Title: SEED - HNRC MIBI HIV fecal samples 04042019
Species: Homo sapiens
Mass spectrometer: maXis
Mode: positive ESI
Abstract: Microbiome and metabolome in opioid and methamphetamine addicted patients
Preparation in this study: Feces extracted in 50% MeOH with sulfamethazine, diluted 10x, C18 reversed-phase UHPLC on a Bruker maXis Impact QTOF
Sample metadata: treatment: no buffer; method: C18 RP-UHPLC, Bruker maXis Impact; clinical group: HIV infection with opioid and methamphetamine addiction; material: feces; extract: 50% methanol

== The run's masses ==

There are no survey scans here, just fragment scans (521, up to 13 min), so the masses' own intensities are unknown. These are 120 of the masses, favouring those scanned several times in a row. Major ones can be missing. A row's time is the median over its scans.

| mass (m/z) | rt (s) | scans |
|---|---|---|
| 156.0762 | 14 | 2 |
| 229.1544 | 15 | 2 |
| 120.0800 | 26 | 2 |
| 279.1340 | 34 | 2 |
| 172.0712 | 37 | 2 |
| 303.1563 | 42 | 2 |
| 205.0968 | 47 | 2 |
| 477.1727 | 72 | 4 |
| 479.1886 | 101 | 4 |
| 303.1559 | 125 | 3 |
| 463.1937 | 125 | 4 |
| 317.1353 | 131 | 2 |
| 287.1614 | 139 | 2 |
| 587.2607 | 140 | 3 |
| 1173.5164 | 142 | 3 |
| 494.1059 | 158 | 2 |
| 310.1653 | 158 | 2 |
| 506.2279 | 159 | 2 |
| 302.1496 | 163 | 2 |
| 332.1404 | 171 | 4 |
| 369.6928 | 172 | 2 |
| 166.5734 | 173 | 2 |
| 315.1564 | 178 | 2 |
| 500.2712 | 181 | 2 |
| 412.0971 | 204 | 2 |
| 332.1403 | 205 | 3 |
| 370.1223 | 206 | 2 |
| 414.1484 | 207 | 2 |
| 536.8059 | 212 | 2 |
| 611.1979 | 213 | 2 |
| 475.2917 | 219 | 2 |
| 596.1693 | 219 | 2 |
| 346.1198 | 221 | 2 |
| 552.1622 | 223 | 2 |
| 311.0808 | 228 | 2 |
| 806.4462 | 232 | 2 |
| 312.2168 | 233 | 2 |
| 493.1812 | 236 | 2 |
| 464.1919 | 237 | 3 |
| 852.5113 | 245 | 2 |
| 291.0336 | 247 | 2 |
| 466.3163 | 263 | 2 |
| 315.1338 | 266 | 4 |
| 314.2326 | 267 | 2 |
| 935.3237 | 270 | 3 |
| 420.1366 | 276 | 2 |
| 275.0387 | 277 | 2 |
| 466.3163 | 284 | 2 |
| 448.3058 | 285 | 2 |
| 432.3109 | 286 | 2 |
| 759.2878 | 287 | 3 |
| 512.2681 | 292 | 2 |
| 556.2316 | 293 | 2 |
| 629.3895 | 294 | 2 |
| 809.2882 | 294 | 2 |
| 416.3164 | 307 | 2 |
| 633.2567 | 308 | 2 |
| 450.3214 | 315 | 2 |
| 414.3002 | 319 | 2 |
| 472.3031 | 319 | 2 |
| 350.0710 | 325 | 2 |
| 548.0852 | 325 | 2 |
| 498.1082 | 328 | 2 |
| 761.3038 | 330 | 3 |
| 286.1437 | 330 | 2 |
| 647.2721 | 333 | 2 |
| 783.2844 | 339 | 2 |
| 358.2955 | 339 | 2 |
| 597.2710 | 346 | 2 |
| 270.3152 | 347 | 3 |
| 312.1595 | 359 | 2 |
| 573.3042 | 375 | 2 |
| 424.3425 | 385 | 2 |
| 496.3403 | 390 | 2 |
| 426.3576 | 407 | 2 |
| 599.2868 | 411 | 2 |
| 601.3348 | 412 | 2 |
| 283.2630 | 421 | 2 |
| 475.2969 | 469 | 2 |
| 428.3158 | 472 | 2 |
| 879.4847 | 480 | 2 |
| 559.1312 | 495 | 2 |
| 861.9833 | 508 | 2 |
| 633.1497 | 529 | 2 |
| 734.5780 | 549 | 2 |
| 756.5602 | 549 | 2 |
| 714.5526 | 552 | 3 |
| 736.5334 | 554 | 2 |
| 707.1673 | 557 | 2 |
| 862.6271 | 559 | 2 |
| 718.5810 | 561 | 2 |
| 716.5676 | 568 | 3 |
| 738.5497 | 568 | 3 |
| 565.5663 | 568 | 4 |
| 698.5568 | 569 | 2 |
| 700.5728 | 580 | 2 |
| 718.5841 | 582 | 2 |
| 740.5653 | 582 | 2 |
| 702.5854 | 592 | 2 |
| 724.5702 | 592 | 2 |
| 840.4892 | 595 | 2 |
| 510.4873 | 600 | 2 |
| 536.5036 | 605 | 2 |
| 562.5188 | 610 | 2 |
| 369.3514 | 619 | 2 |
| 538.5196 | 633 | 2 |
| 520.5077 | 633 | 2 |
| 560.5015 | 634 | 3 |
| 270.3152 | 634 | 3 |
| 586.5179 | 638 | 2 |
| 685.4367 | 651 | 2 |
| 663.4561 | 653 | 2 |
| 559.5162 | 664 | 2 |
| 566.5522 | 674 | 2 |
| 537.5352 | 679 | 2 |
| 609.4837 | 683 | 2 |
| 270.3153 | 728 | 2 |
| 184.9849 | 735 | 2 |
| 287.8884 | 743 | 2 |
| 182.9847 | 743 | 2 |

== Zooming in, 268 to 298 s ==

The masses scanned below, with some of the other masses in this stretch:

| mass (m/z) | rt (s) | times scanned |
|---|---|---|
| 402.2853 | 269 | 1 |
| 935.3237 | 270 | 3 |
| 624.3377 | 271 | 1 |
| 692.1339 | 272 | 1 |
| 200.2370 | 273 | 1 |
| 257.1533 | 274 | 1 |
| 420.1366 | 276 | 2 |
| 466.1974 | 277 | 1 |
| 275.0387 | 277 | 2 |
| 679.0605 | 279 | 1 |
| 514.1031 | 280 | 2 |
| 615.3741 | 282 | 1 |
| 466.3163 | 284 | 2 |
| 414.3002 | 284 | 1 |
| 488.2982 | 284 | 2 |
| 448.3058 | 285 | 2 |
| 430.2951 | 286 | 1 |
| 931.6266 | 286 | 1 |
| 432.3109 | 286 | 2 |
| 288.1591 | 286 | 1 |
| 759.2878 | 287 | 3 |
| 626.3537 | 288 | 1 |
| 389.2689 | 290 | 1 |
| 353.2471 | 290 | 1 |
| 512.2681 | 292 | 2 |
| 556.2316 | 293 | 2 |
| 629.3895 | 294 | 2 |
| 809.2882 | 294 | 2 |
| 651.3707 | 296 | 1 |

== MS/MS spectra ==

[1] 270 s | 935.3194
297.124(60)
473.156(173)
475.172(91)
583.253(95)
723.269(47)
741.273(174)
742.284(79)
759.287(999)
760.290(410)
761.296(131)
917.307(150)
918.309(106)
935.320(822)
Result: Precursor loses H2O to 917.307, C6H8O6 to 759.287.

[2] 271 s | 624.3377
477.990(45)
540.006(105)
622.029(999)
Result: Best ion formula, uncertain: C32H50NO11+. The call may need more than this one scan. Much of the strong signal is not assigned to this ion.

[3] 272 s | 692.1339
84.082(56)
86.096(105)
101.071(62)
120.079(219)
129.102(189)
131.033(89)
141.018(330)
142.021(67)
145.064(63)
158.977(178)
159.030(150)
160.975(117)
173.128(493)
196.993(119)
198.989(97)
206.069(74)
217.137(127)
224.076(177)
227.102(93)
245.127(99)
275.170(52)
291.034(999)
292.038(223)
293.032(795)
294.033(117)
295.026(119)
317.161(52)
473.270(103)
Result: Low-mass fragments fit 173.128 C8H17N2O2+, 101.071 C4H9N2O+, 86.096 C5H12N+.

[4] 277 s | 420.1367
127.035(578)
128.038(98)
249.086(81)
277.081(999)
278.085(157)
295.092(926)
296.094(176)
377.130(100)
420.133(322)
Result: Dolutegravir, CC1CCOC2Cn3cc(C(=O)NCc4ccc(F)cc4F)c(=O)c(O)c3C(=O)N12; C20H19F2N3O5, [M+H]+. No standard was run. Confidence 0.97. Class: Pyridines and derivatives.
Fragment ions:
- 295.092 C19H13F2O+
- 377.130 C19H19F2N2O4+
- 420.133 C20H20F2N3O5+ (precursor)
Candidates for C20H19F2N3O5 [M+H]+, with the chance of each:
- 0.97 Dolutegravir, CC1CCOC2Cn3cc(C(=O)NCc4ccc(F)cc4F)c(=O)c(O)c3C(=O)N12
- 0.03 something else

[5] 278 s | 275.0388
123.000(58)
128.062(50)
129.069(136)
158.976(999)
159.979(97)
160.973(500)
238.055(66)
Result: Best ion formula, uncertain: C16H13Cl2+. Confidence 0.65.
Fragment ions:
- 123.000 C7H4Cl+
- 129.069 C10H9+
- 158.976 C7H5Cl2+

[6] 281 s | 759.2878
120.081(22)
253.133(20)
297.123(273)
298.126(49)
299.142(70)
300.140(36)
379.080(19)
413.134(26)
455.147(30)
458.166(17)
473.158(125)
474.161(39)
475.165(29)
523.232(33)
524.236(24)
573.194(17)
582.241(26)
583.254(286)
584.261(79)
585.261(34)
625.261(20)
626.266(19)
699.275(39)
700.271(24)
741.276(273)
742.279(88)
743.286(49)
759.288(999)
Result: Ion C39H43N4O12+, likely [M+H]+ of C39H42N4O12; structure open. Confidence 0.77.
Fragment ions:
- 120.081 C8H10N+
- 253.133 C16H17N2O+
- 297.123 C17H17N2O3+
- 299.142 C22H19O+
- 300.140 C9H22N3O8+
- 413.134 C21H21N2O7+
- 455.147 C28H23O6+
- 524.236 C28H34N3O7+
- 582.241 C30H36N3O9+
- 583.254 C33H35N4O6+
- 699.275 C38H41N3O10+•
- 741.276 C39H41N4O11+
- 759.288 C39H43N4O12+ (precursor)

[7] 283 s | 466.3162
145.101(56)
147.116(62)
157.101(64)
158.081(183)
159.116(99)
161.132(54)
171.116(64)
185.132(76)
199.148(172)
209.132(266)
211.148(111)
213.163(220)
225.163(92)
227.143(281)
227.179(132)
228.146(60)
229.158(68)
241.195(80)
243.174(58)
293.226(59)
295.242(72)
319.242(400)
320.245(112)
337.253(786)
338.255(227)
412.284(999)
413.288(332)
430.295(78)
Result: Putatively glycocholic acid (C26H43NO6, [M+H]+): C1(O)CCC2(C)C(C1)CC(O)C1C2CC(O)C2(C)C(C(C)CCC(=O)NCC(=O)O)CCC12. Compound class: Lipids and lipid-like molecules / Steroids and steroid derivatives.
Fragment ions:
- 145.101 C11H13+
- 147.116 C11H15+
- 157.101 C12H13+
- 158.081 C7H12NO3+ (*C(C)CCC(=O)NCC(=O)O)
- 159.116 C12H15+
- 161.132 C12H17+
- 171.116 C13H15+
- 185.132 C14H17+
- 199.148 C15H19+
- 209.132 C16H17+
- 211.148 C16H19+
- 213.163 C16H21+
- 225.163 C17H21+
- 227.143 C16H19O+
- 227.179 C17H23+
- 229.158 C16H21O+
- 241.195 C18H25+
- 243.174 C17H23O+
- 319.242 C24H31+
- 337.253 C24H33O+
- 412.284 C26H38NO3+

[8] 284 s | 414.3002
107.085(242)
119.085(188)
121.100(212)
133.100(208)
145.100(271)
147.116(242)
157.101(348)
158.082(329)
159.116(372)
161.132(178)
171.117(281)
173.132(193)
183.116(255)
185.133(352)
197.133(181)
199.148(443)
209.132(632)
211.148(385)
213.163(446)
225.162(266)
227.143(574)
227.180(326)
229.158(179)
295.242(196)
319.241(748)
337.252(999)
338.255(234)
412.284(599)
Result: Ion C26H40NO3+, likely [M+H-2H2O]+ of C26H43NO5; structure open. Confidence 0.75. Class: Steroids and steroid derivatives.
Fragment ions:
- 107.085 C8H11+
- 119.085 C9H11+
- 121.100 C9H13+
- 133.100 C10H13+
- 145.100 C11H13+
- 147.116 C11H15+
- 157.101 C12H13+
- 159.116 C12H15+
- 161.132 C12H17+
- 171.117 C13H15+
- 173.132 C13H17+
- 183.116 C14H15+
- 185.133 C14H17+
- 199.148 C15H19+
- 209.132 C16H17+
- 211.148 C16H19+
- 213.163 C16H21+
- 225.162 C17H21+
- 227.143 C16H19O+
- 229.158 C16H21O+
- 295.242 C22H31+
- 319.241 C24H31+
- 337.252 C24H33O+

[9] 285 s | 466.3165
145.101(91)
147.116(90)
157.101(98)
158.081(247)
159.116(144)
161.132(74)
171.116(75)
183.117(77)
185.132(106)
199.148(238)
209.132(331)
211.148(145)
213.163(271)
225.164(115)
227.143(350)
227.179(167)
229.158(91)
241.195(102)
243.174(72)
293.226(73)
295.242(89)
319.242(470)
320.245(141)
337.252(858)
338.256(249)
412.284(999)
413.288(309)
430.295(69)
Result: C26H43NO6, seen as [M+H]+. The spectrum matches glycocholic acid, CC(CCC(=O)NCC(=O)O)C1CCC2C3C(O)CC4CC(O)CCC4(C)C3CC(O)C12C (MSI level 2). Compound class: Lipids and lipid-like molecules > Steroids and steroid derivatives.
Fragment ions:
- 145.101 C11H13+
- 147.116 C11H15+
- 157.101 C12H13+
- 158.081 C7H12NO3+ (*C(C)CCC(=O)NCC(=O)O)
- 159.116 C12H15+
- 161.132 C12H17+
- 171.116 C13H15+
- 183.117 C14H15+
- 185.132 C14H17+
- 199.148 C15H19+
- 209.132 C16H17+
- 211.148 C16H19+
- 213.163 C16H21+
- 225.164 C17H21+
- 227.143 C16H19O+
- 227.179 C17H23+
- 229.158 C16H21O+
- 241.195 C18H25+
- 243.174 C17H23O+
- 319.242 C24H31+
- 337.252 C24H33O+
- 412.284 C26H38NO3+

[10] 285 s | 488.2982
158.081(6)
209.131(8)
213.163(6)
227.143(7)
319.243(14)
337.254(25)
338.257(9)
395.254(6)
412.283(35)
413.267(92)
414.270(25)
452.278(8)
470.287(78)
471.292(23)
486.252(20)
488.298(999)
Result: Elutes with scan 7, and the two masses fit one molecule, C26H43NO6, as [M+H]+ there and [M+Na]+ here. Tentatively glycocholic acid, CC(CCC(=O)NCC(=O)O)C1CCC2C3C(O)CC4CC(O)CCC4(C)C3CC(O)C12C (C26H43NO6, [M+Na]+). Confidence 0.62. Class: Steroids and steroid derivatives.
Fragment ions:
- 158.081 C7H12NO3+
- 209.131 C16H17+
- 213.163 C16H21+
- 227.143 C16H19O+
- 395.254 C24H36NaO3+
- 412.283 C26H38NO3+
- 470.287 C26H41NNaO5+
- 488.298 C26H43NNaO6+ (precursor)
Candidates for C26H43NO6 [M+Na]+, with the chance of each:
- 0.62 glycocholic acid, CC(CCC(=O)NCC(=O)O)C1CCC2C3C(O)CC4CC(O)CCC4(C)C3CC(O)C12C
- 0.04 CC(CCC(=O)NCC(=O)O)C1CCC2C3(O)CCC4CC(O)CCC4(C)C3CC(O)C12C
- 0.34 something else

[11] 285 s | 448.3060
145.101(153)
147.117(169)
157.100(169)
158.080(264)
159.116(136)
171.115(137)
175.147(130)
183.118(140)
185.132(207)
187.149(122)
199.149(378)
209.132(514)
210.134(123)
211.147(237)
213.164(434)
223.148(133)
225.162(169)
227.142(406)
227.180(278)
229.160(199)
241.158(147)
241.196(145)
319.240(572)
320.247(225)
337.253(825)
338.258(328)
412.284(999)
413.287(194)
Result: Elutes with scan 7, and the two masses fit one molecule, C26H43NO6, as [M+H]+ there and [M+H-H2O]+ here. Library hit: glycocholic acid; C26H43NO6; [M+H-H2O]+; CC(CCC(=O)NCC(=O)O)C1CCC2C3C(O)CC4CC(O)CCC4(C)C3CC(O)C12C.
Fragment ions:
- 145.101 C11H13+
- 147.117 C11H15+
- 157.100 C12H13+
- 158.080 C7H12NO3+ (*C(C)CCC(=O)NCC(=O)O)
- 159.116 C12H15+
- 171.115 C13H15+
- 185.132 C14H17+
- 209.132 C16H17+
- 211.147 C16H19+
- 223.148 C17H19+
- 225.162 C17H21+
- 227.142 C16H19O+
- 241.158 C17H21O+
- 319.240 C24H31+
- 320.247 C24H32+•
- 412.284 C26H38NO3+

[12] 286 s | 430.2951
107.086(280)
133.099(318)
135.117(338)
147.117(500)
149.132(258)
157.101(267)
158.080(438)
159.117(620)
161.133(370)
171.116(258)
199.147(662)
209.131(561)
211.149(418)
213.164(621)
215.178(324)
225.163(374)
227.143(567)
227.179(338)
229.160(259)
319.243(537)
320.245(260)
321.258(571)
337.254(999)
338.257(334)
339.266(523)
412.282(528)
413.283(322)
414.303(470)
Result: Elutes with scan 7, and the two masses fit one molecule, C26H43NO6, as [M+H]+ there and [M+H-2H2O]+ here. So this ion is probably C26H40NO4+.
Fragment ions:
- 107.086 C8H11+
- 135.117 C10H15+
- 149.132 C11H17+
- 157.101 C12H13+
- 158.080 C7H12NO3+
- 161.133 C12H17+
- 171.116 C13H15+
- 199.147 C15H19+
- 209.131 C16H17+
- 213.164 C16H21+
- 215.178 C16H23+
- 225.163 C17H21+
- 227.143 C16H19O+
- 227.179 C17H23+
- 321.258 C24H33+
- 339.266 C24H35O+
- 412.282 C26H38NO3+

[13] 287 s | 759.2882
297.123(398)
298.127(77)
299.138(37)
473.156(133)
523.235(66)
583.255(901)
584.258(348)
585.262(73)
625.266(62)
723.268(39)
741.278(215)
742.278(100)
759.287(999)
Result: Ion C39H43N4O12+, likely [M+H]+ of C39H42N4O12; structure open. Confidence 0.79. Class: Tetrapyrroles and derivatives.
Fragment ions:
- 297.123 C17H17N2O3+
- 299.138 C17H19N2O3+
- 625.266 C35H37N4O7+
- 759.287 C39H43N4O12+ (precursor)

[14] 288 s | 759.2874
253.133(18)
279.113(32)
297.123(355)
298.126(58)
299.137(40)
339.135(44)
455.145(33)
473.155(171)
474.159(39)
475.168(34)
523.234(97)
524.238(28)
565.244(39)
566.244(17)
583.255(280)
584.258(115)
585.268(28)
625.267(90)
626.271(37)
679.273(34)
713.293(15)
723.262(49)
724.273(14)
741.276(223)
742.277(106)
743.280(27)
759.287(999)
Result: Ion C39H43N4O12+, likely [M+H]+ of C39H42N4O12; structure open. Confidence 0.78. Class: Tetrapyrroles and derivatives.
Fragment ions:
- 253.133 C16H17N2O+
- 279.113 C17H15N2O2+
- 297.123 C17H17N2O3+
- 299.137 C17H19N2O3+
- 455.145 C23H23N2O8+
- 473.155 C23H25N2O9+
- 475.168 C23H27N2O9+
- 723.262 C39H39N4O10+
- 741.276 C39H41N4O11+
- 759.287 C39H43N4O12+ (precursor)

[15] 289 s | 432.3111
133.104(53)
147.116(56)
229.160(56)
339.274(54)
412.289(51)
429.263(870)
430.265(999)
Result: Best ion formula, uncertain: C26H42NO4+. Much of the strong signal is not assigned to this ion.

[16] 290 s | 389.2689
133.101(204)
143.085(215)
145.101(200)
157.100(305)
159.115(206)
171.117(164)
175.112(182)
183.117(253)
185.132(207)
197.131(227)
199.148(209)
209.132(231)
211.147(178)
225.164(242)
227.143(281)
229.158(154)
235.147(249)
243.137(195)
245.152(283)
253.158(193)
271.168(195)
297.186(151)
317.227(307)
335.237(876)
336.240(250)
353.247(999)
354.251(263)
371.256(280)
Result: [M+H-H2O]+ of C24H38O5, probably 7-Ketodeoxycholic acid, CC(CCC(=O)O)C1CCC2C3C(=O)CC4CC(O)CCC4(C)C3CC(O)C12C. Confidence 0.74. Class: Steroids and steroid derivatives.
Fragment ions:
- 133.101 C10H13+
- 143.085 C11H11+
- 145.101 C11H13+
- 157.100 C12H13+
- 159.115 C12H15+
- 171.117 C13H15+
- 175.112 C12H15O+
- 183.117 C14H15+
- 185.132 C14H17+
- 199.148 C15H19+
- 209.132 C16H17+
- 211.147 C16H19+
- 227.143 C16H19O+
- 229.158 C16H21O+
- 243.137 C16H19O2+
- 245.152 C16H21O2+
- 271.168 C18H23O2+
- 335.237 C24H31O+
- 353.247 C24H33O2+
- 371.256 C24H35O3+
Candidates, with the chance of each:
- 0.74 7-Ketodeoxycholic acid, CC(CCC(=O)O)C1CCC2C3C(=O)CC4CC(O)CCC4(C)C3CC(O)C12C as [M+H-H2O]+
- 0.04 9(11),(5beta)-Cholenic acid-3alpha-ol-12-one, CC(CCC(=O)O)C1CCC2C3CCC4CC(O)CCC4(C)C3=CC(=O)C12C as [M+H]+
- 0.22 something else

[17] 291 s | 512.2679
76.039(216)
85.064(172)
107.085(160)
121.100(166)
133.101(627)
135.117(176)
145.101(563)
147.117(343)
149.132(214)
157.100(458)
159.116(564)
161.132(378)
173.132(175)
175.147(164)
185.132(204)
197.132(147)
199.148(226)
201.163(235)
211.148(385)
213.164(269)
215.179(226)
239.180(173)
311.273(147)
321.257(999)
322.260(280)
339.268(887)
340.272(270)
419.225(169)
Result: Best ion formula, uncertain: C26H42NO7S+. Confidence 0.67. Class: Steroids and steroid derivatives.
Fragment ions:
- 76.039 C2H6NO2+
- 85.064 C5H9O+
- 107.085 C8H11+
- 121.100 C9H13+
- 133.101 C10H13+
- 135.117 C10H15+
- 145.101 C11H13+
- 147.117 C11H15+
- 149.132 C11H17+
- 157.100 C12H13+
- 159.116 C12H15+
- 161.132 C12H17+
- 173.132 C13H17+
- 175.147 C13H19+
- 185.132 C14H17+
- 197.132 C15H17+
- 199.148 C15H19+
- 201.163 C15H21+
- 211.148 C16H19+
- 213.164 C16H21+
- 215.179 C16H23+
- 311.273 C23H35+
- 321.257 C24H33+
- 339.268 C24H35O+
- 419.225 C24H35O4S+
Candidates for C26H41NO7S [M+H]+, with the chance of each:
- 0.13 CC(CCC(=O)NCC(=O)O)C1CCC2C3CC=C4CC(OS(=O)(=O)O)CCC4(C)C3CCC12C
- 0.87 something else

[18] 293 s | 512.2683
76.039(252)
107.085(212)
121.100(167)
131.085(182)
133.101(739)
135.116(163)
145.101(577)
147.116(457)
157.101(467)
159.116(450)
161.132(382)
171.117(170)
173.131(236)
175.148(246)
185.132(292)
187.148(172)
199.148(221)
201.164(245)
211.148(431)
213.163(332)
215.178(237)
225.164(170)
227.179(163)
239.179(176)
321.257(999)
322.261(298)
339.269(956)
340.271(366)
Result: Best ion formula, uncertain: C26H42NO7S+. Confidence 0.67. Class: Steroids and steroid derivatives.
Fragment ions:
- 76.039 C2H6NO2+
- 107.085 C8H11+
- 121.100 C9H13+
- 131.085 C10H11+
- 133.101 C10H13+
- 135.116 C10H15+
- 145.101 C11H13+
- 147.116 C11H15+
- 157.101 C12H13+
- 159.116 C12H15+
- 161.132 C12H17+
- 175.148 C13H19+
- 185.132 C14H17+
- 187.148 C14H19+
- 199.148 C15H19+
- 201.164 C15H21+
- 211.148 C16H19+
- 213.163 C16H21+
- 215.178 C16H23+
- 225.164 C17H21+
- 227.179 C17H23+
- 239.179 C18H23+
- 321.257 C24H33+
Candidates for C26H41NO7S [M+H]+, with the chance of each:
- 0.13 CC(CCC(=O)NCC(=O)O)C1CCC2C3CC=C4CC(OS(=O)(=O)O)CCC4(C)C3CCC12C
- 0.87 something else

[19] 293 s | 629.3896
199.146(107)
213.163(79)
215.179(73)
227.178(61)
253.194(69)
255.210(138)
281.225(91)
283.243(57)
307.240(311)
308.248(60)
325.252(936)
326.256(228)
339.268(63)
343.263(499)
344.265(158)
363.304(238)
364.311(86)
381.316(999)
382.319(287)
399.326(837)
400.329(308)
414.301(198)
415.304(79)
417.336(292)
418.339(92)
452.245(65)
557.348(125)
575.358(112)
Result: Ion C33H57O11+, likely [M+H]+ of C33H56O11; structure open. Confidence 0.89.
Fragment ions:
- 199.146 C15H19+
- 213.163 C16H21+
- 215.179 C16H23+
- 227.178 C17H23+
- 253.194 C19H25+
- 255.210 C19H27+
- 281.225 C21H29+
- 307.240 C23H31+
- 325.252 C23H33O+
- 339.268 C24H35O+
- 343.263 C23H35O2+
- 399.326 C27H43O2+
- 417.336 C27H45O3+
- 575.358 C33H51O8+

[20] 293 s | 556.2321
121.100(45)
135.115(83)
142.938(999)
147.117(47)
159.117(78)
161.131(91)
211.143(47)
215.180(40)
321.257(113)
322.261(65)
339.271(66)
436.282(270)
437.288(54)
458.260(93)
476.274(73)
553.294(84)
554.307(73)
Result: Low-mass fragments fit 161.131 C12H17+, 159.117 C12H15+.

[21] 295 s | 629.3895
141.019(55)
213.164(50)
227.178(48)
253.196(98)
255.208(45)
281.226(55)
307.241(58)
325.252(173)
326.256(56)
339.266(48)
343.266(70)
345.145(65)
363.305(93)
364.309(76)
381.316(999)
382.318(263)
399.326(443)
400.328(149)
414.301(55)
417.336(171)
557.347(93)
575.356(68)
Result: Ion C33H57O11+, likely [M+H]+ of C33H56O11; structure open. Much of the strong signal is not assigned to this ion.

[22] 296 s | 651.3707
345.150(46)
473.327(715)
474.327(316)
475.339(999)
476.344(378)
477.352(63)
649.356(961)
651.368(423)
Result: Appears at about the same time as scan 19, and the two masses fit one molecule, C33H56O11, as [M+H]+ there and [M+Na]+ here. The ion is then C33H56NaO11+.

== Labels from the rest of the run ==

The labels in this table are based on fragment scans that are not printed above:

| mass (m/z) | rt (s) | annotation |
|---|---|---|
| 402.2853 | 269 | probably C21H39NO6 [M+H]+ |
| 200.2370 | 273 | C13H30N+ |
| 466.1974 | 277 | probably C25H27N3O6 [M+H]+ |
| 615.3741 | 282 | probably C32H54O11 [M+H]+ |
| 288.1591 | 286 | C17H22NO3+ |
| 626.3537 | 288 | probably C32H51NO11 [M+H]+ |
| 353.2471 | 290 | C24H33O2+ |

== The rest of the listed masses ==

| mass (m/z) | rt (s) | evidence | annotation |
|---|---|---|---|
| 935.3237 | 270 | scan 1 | unlabelled |
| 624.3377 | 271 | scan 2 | tentatively C32H50NO11+ (the spectrum may be mixed) |
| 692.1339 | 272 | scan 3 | unlabelled |
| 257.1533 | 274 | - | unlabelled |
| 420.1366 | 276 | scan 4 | Dolutegravir, C20H19F2N3O5 [M+H]+ |
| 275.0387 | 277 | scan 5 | tentatively C16H13Cl2+ |
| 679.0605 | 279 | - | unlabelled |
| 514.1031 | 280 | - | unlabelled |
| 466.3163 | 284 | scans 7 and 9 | putatively glycocholic acid, C26H43NO6 [M+H]+ |
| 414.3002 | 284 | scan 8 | probably C26H43NO5 [M+H-2H2O]+ |
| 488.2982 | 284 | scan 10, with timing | probably [M+Na]+ of the molecule that gives 466.3163 (putatively glycocholic acid) |
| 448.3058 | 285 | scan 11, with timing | probably [M+H-H2O]+ of the molecule that gives 466.3163 (putatively glycocholic acid) |
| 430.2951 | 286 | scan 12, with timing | probably [M+H-2H2O]+ of the molecule that gives 466.3163 (putatively glycocholic acid) |
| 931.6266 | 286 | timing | probably [2M+H]+ of the molecule that gives 466.3163 (putatively glycocholic acid) |
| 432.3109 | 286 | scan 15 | tentatively C26H42NO4+ (the spectrum may be mixed) |
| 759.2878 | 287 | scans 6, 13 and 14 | probably C39H42N4O12 [M+H]+ |
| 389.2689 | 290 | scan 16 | likely 7-Ketodeoxycholic acid, C24H38O5 [M+H-H2O]+ |
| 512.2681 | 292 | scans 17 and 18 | tentatively C26H42NO7S+ |
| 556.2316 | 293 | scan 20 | unlabelled |
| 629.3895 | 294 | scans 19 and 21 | probably C33H56O11 [M+H]+ |
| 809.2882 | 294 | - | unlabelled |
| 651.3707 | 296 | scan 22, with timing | probably [M+Na]+ of the molecule that gives 629.3895 (C33H56O11) |

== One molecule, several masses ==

- At 284 s, 5 masses probably come from one molecule, putatively glycocholic acid (C26H43NO6): 466.3163 [M+H]+, 488.2982 [M+Na]+, 448.3058 [M+H-H2O]+, 430.2951 [M+H-2H2O]+ and 931.6266 [2M+H]+.
- At 294 s, 2 masses probably come from one molecule, C33H56O11: 629.3895 [M+H]+ and 651.3707 [M+Na]+.